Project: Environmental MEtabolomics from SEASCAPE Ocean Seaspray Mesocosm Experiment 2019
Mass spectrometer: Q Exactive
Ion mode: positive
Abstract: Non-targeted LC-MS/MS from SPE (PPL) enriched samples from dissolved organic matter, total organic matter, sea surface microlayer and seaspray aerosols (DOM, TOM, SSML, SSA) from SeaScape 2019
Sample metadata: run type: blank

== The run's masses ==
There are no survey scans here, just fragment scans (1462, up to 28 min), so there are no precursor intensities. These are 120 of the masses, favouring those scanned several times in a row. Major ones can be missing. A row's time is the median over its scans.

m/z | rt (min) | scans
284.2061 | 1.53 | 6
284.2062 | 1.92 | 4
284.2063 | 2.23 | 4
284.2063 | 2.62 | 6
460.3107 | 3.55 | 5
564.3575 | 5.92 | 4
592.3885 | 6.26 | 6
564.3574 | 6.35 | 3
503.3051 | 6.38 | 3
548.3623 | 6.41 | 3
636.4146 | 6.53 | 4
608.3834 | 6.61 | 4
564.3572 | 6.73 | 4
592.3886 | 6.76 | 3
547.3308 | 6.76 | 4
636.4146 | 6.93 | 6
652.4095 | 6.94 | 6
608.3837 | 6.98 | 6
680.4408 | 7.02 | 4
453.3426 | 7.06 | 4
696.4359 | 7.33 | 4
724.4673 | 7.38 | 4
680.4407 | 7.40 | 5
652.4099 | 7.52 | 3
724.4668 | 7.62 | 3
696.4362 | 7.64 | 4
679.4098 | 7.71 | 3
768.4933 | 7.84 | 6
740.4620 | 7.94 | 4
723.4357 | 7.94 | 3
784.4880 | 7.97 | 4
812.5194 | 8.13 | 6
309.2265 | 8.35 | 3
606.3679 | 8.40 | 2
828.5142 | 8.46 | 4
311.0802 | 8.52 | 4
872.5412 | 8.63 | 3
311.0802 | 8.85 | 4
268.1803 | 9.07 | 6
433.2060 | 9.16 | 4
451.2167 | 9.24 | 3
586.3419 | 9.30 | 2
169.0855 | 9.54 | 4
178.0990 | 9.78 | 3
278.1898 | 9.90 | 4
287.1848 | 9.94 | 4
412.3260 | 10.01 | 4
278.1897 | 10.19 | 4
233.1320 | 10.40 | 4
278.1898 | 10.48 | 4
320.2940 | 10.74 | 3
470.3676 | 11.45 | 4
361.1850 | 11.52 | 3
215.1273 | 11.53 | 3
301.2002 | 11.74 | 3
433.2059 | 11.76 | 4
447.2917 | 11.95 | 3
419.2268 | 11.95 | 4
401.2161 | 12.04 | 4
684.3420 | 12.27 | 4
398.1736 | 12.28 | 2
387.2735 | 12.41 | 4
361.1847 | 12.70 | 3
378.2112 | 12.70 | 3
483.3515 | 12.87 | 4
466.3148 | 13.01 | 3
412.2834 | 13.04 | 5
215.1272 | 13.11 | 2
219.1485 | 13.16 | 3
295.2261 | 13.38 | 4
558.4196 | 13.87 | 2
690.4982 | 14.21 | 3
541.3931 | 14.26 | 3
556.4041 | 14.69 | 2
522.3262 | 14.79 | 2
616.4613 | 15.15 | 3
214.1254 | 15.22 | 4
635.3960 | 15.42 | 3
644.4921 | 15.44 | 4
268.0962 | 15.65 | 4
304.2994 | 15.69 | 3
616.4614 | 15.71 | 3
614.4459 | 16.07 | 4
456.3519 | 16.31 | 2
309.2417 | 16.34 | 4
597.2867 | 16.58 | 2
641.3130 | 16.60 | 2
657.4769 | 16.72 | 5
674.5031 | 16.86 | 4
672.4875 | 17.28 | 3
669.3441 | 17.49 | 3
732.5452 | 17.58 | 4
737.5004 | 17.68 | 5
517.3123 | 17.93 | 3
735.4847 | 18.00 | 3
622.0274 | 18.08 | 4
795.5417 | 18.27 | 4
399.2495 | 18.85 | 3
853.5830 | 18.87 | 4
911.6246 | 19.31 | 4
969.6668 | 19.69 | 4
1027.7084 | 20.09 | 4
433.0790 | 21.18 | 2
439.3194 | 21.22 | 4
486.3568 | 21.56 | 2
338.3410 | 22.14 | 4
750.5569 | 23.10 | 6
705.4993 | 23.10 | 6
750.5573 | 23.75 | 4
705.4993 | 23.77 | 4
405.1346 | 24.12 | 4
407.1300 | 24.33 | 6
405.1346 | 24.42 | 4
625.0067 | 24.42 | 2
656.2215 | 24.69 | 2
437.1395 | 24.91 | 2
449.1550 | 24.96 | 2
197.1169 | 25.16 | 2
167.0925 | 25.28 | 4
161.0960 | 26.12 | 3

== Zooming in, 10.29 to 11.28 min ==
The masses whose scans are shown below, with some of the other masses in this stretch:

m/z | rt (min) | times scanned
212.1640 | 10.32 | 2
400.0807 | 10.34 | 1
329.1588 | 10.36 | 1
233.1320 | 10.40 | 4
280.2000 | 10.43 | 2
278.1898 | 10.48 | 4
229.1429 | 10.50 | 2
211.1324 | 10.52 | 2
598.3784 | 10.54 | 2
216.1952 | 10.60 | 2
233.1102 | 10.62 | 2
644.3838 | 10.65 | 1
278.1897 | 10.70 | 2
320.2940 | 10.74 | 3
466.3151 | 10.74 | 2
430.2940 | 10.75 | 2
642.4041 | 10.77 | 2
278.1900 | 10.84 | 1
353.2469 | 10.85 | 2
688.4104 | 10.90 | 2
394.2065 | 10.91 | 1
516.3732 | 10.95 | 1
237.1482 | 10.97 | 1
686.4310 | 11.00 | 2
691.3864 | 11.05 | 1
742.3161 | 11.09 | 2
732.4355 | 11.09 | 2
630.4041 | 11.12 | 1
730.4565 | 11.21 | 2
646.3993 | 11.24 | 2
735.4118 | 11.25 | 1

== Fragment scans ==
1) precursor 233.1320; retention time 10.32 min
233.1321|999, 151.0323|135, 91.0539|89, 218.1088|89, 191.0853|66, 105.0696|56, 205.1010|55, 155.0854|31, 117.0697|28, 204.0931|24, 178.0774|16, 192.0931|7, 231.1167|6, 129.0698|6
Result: Best ion formula, uncertain: C18H17+.
Peak assignments: m/z 233.1321 C18H17+ precursor; m/z 218.1088 C17H14+•; m/z 205.1010 C16H13+ (loss of C2H4); m/z 204.0931 C16H12+•; m/z 191.0853 C15H11+ (loss of C3H6); m/z 178.0774 C14H10+•; m/z 155.0854 C12H11+ (loss of C6H6); m/z 129.0698 C10H9+ (loss of C8H8); m/z 117.0697 C9H9+ (loss of C9H8); m/z 105.0696 C8H9+ (loss of C10H8); m/z 91.0539 C7H7+ (loss of C11H10)

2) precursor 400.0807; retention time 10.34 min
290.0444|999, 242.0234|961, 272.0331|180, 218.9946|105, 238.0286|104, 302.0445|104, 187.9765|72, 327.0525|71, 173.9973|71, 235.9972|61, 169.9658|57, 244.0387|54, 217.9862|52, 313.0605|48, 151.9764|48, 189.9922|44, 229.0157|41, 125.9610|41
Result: Probably not a sample metabolite as such: iron adduct ion, FeC16H24O8+.

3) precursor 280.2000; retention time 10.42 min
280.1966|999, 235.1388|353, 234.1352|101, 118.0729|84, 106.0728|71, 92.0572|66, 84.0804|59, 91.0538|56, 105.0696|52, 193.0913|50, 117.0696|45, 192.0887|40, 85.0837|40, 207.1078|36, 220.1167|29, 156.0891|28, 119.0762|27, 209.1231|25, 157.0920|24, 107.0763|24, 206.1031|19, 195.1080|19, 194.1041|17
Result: Fragments with one fitting formula: 117.0696 C9H9+, 105.0696 C8H9+, 91.0538 C7H7+, 84.0804 C5H10N+. No confident formula. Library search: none.

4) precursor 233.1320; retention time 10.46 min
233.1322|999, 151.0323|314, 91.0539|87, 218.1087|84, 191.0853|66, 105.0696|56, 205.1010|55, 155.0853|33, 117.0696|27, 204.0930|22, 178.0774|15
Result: Best ion formula, uncertain: C18H17+.
Peak assignments: m/z 233.1322 C18H17+ precursor; m/z 218.1087 C17H14+•; m/z 205.1010 C16H13+ (loss of C2H4); m/z 191.0853 C15H11+ (loss of C3H6); m/z 155.0853 C12H11+ (loss of C6H6); m/z 117.0696 C9H9+ (loss of C9H8); m/z 105.0696 C8H9+ (loss of C10H8); m/z 91.0539 C7H7+ (loss of C11H10)

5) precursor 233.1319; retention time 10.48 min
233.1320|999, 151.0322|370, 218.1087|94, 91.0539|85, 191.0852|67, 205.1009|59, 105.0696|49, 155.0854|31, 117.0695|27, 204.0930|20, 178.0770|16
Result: Best ion formula, uncertain: C18H17+.

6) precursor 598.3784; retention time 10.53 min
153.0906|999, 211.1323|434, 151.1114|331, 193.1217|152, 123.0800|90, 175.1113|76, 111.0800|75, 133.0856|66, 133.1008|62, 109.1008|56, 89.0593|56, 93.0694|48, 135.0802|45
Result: Best ion formula, uncertain: C28H56NO12+.
Peak assignments: m/z 211.1323 C12H19O3+; m/z 193.1217 C12H17O2+; m/z 175.1113 C12H15O+; m/z 153.0906 C9H13O2+; m/z 151.1114 C10H15O+; m/z 135.0802 C9H11O+; m/z 133.1008 C10H13+; m/z 133.0856 C6H13O3+; m/z 123.0800 C8H11O+; m/z 111.0800 C7H11O+; m/z 109.1008 C8H13+; m/z 93.0694 C7H9+; m/z 89.0593 C4H9O2+

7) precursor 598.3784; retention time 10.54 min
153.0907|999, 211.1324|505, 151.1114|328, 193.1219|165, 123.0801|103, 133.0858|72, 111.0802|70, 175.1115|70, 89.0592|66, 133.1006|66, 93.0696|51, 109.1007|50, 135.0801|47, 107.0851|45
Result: Best ion formula, uncertain: C28H56NO12+.
Peak assignments: m/z 211.1324 C12H19O3+; m/z 193.1219 C12H17O2+; m/z 175.1115 C12H15O+; m/z 153.0907 C9H13O2+; m/z 151.1114 C10H15O+; m/z 135.0801 C9H11O+; m/z 133.1006 C10H13+; m/z 133.0858 C6H13O3+; m/z 123.0801 C8H11O+; m/z 111.0802 C7H11O+; m/z 109.1007 C8H13+; m/z 107.0851 C8H11+; m/z 93.0696 C7H9+; m/z 89.0592 C4H9O2+

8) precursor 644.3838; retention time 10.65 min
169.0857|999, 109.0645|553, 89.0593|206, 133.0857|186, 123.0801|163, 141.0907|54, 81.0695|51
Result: Best ion formula, uncertain: C29H58NO14+.
Peak assignments: m/z 169.0857 C9H13O3+; m/z 141.0907 C8H13O2+; m/z 133.0857 C6H13O3+; m/z 123.0801 C8H11O+; m/z 109.0645 C7H9O+; m/z 89.0593 C4H9O2+; m/z 81.0695 C6H9+

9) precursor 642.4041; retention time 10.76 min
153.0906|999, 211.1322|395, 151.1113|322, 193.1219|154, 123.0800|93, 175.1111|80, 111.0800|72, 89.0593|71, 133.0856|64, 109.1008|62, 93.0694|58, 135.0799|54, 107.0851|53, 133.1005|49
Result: Candidate ion formulas, none certain: C30H60NO13+, score 0.73. The first would be C30H56O13 as [M+NH4]+. If C30H60NO13+: peaks explained: 211.1322 C12H19O3+, 193.1219 C12H17O2+, 175.1111 C12H15O+, 153.0906 C9H13O2+, 151.1113 C10H15O+, 135.0799 C9H11O+, 133.1005 C10H13+, 133.0856 C6H13O3+, 123.0800 C8H11O+, 111.0800 C7H11O+, 109.1008 C8H13+, 107.0851 C8H11+, 93.0694 C7H9+, 89.0593 C4H9O2+. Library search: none.

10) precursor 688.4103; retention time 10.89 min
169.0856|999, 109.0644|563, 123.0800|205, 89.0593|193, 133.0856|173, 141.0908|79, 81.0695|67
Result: Candidate ion formulas, none certain: C31H62NO15+, score 0.59. The first would be C31H58O15 as [M+NH4]+. If C31H62NO15+: assigned ions: 169.0856 C9H13O3+, 141.0908 C8H13O2+, 133.0856 C6H13O3+, 123.0800 C8H11O+, 109.0644 C7H9O+, 89.0593 C4H9O2+, 81.0695 C6H9+. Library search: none.

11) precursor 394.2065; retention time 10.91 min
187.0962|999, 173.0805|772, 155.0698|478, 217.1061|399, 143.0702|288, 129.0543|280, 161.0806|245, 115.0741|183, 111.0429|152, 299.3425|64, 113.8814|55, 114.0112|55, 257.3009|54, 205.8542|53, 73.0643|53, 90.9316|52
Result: Candidate ion formulas, none certain: C17H32NO9+, score 0.85. If C17H32NO9+: fragment formulas: 217.1061 C10H17O5+, 187.0962 C9H15O4+, 173.0805 C8H13O4+, 161.0806 C7H13O4+, 155.0698 C8H11O3+, 143.0702 C7H11O3+, 129.0543 C6H9O3+, 115.0741 C6H11O2+, 111.0429 C6H7O2+, 73.0643 C4H9O+. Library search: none.

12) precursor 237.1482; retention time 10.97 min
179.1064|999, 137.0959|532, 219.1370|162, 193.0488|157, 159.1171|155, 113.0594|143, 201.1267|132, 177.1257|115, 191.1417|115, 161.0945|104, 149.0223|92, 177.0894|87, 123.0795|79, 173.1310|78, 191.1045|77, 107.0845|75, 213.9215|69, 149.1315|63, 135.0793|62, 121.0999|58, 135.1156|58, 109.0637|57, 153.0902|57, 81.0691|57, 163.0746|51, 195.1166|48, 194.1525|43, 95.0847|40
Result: Ion C14H21O3+, likely [M+H]+ of C14H20O3; structure open.
Peak assignments: m/z 219.1370 C14H19O2+ (loss of H2O); m/z 201.1267 C14H17O+ (loss of 2 H2O); m/z 191.1417 C13H19O+ (loss of CH2O2); m/z 179.1064 C11H15O2+ (loss of C3H6O); m/z 173.1310 C13H17+ (loss of CH2O2 + H2O); m/z 163.0746 C10H11O2+ (loss of C4H10O); m/z 159.1171 C12H15+ (loss of C2H6O3); m/z 153.0902 C9H13O2+ (loss of C5H8O); m/z 149.1315 C11H17+ (loss of C3H4O3); m/z 137.0959 C9H13O+ (loss of C5H8O2); m/z 135.1156 C10H15+ (loss of C4H6O3); m/z 135.0793 C9H11O+ (loss of C5H10O2); m/z 123.0795 C8H11O+ (loss of C6H10O2); m/z 121.0999 C9H13+ (loss of C5H8O3); m/z 113.0594 C6H9O2+ (loss of C8H12O); m/z 109.0637 C7H9O+ (loss of C7H12O2); m/z 107.0845 C8H11+ (loss of C6H10O3); m/z 95.0847 C7H11+ (loss of C7H10O3); m/z 81.0691 C6H9+ (loss of C8H12O3)
Structure candidates for C14H20O3 [M+H]+, most likely first: CC(=O)C=C(C)C12OOC(C=C1C)CC2(C)C 37%; CC(=O)C=C(C)C12OC1(C)C1OC1CC2(C)C 6%; other 57%

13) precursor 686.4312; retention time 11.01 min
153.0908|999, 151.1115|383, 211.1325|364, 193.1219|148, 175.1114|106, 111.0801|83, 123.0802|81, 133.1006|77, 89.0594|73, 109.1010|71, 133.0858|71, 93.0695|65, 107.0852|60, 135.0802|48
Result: Candidate ion formulas, none certain: C32H64NO14+, score 0.61. The first would be C32H60O14 as [M+NH4]+. If C32H64NO14+: assigned ions: 211.1325 C12H19O3+, 193.1219 C12H17O2+, 175.1114 C12H15O+, 153.0908 C9H13O2+, 151.1115 C10H15O+, 135.0802 C9H11O+, 133.1006 C10H13+, 133.0858 C6H13O3+, 123.0802 C8H11O+, 111.0801 C7H11O+, 109.1010 C8H13+, 107.0852 C8H11+, 93.0695 C7H9+, 89.0594 C4H9O2+. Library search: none.

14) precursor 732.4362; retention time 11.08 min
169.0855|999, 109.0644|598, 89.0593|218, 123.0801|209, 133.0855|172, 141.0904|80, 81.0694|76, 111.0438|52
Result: Candidate ion formulas, none certain: C33H66NO16+, score 0.66. The first would be C33H62O16 as [M+NH4]+. If C33H66NO16+: fragment formulas: 169.0855 C9H13O3+, 141.0904 C8H13O2+, 133.0855 C6H13O3+, 123.0801 C8H11O+, 111.0438 C6H7O2+, 109.0644 C7H9O+, 89.0593 C4H9O2+, 81.0694 C6H9+. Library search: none.

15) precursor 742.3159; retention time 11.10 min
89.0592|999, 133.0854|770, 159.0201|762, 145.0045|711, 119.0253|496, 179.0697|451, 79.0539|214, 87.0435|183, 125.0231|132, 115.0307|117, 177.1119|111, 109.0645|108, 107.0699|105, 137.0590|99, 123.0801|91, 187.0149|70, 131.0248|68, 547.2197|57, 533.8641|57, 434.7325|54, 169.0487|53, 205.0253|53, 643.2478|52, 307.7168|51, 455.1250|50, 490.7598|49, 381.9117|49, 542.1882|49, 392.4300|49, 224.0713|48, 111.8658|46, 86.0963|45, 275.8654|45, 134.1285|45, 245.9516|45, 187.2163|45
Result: Fragments with one fitting formula: 133.0854 C6H13O3+, 125.0231 C6H5O3+, 123.0801 C8H11O+, 109.0645 C7H9O+, 107.0699 C4H11O3+, 89.0592 C4H9O2+, 87.0435 C4H7O2+, 79.0539 C6H7+. Candidate ion formulas, none certain: C28H58NO17P2+, score 0.09. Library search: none.

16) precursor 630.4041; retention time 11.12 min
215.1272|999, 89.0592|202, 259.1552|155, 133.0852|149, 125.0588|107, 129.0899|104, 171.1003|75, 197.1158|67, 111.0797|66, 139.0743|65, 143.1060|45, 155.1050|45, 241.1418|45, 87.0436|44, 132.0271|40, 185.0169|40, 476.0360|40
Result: Ion C29H60NO13+, likely [M+NH4]+ of C29H56O13; structure open. This scan alone may not settle the call.
Peak assignments: m/z 259.1552 C16H21NO2+•; m/z 241.1418 C13H21O4+; m/z 215.1272 C11H19O4+; m/z 197.1158 C11H17O3+; m/z 171.1003 C9H15O3+; m/z 143.1060 C8H15O2+; m/z 139.0743 C8H11O2+; m/z 133.0852 C6H13O3+; m/z 129.0899 C7H13O2+; m/z 125.0588 C7H9O2+; m/z 111.0797 C7H11O+; m/z 89.0592 C4H9O2+; m/z 87.0436 C4H7O2+

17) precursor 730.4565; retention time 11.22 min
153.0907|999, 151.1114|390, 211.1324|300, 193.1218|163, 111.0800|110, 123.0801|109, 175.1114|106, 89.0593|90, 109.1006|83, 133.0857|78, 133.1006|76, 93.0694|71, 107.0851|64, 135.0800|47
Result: Candidate ion formulas, none certain: C34H68NO15+, score 0.71. The first would be C34H64O15 as [M+NH4]+. If C34H68NO15+: fragment formulas: 211.1324 C12H19O3+, 193.1218 C12H17O2+, 175.1114 C12H15O+, 153.0907 C9H13O2+, 151.1114 C10H15O+, 135.0800 C9H11O+, 133.1006 C10H13+, 133.0857 C6H13O3+, 123.0801 C8H11O+, 111.0800 C7H11O+, 109.1006 C8H13+, 107.0851 C8H11+, 93.0694 C7H9+, 89.0593 C4H9O2+. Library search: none.

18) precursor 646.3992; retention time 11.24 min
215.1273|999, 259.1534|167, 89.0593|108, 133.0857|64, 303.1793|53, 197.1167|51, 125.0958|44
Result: Ion C29H60NO14+, likely [M+NH4]+ of C29H56O14; structure open.
Peak assignments: m/z 303.1793 C15H27O6+; m/z 259.1534 C13H23O5+; m/z 215.1273 C11H19O4+; m/z 197.1167 C11H17O3+; m/z 133.0857 C6H13O3+; m/z 125.0958 C8H13O+; m/z 89.0593 C4H9O2+
Structure candidates for C29H56O14 [M+NH4]+, most likely first: O=C(O)CCCCCCCC(=O)OCCOCCOCCOCCOCCOCCOCCOCCOCCOCCO (in silico) 16%; other 84%

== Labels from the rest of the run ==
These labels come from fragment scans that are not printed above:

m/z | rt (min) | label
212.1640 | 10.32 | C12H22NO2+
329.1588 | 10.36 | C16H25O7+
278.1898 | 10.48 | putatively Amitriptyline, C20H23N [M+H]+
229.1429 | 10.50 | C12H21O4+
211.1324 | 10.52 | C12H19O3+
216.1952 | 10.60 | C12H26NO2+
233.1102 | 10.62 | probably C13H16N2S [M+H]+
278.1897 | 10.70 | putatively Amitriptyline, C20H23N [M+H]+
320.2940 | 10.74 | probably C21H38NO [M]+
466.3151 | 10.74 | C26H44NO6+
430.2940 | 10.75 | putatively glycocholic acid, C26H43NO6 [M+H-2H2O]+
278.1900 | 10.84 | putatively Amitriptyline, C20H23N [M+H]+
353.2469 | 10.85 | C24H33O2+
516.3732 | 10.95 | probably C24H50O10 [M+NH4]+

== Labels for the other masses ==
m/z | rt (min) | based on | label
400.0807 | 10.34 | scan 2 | probably an iron adduct ion
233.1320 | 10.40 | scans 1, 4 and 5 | tentatively C18H17+
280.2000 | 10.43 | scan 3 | not assigned
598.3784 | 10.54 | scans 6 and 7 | tentatively C28H56NO12+, in a PEG-type series, so probably a contaminant
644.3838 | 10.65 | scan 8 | tentatively C29H58NO14+
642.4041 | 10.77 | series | likely a PEG-type polymer or detergent, in a series 44.026 Da apart in neutral mass
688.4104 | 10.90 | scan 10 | not assigned
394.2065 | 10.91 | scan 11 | not assigned
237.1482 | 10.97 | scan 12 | probably C14H20O3 [M+H]+
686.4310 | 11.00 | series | likely a PEG-type polymer or detergent, in a series 44.026 Da apart in neutral mass
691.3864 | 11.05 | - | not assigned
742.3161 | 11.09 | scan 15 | not assigned
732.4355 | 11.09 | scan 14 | not assigned
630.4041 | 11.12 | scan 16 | probably C29H56O13 [M+NH4]+
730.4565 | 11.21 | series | likely a PEG-type polymer or detergent, in a series 44.026 Da apart in neutral mass
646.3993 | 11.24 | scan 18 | probably C29H56O14 [M+NH4]+
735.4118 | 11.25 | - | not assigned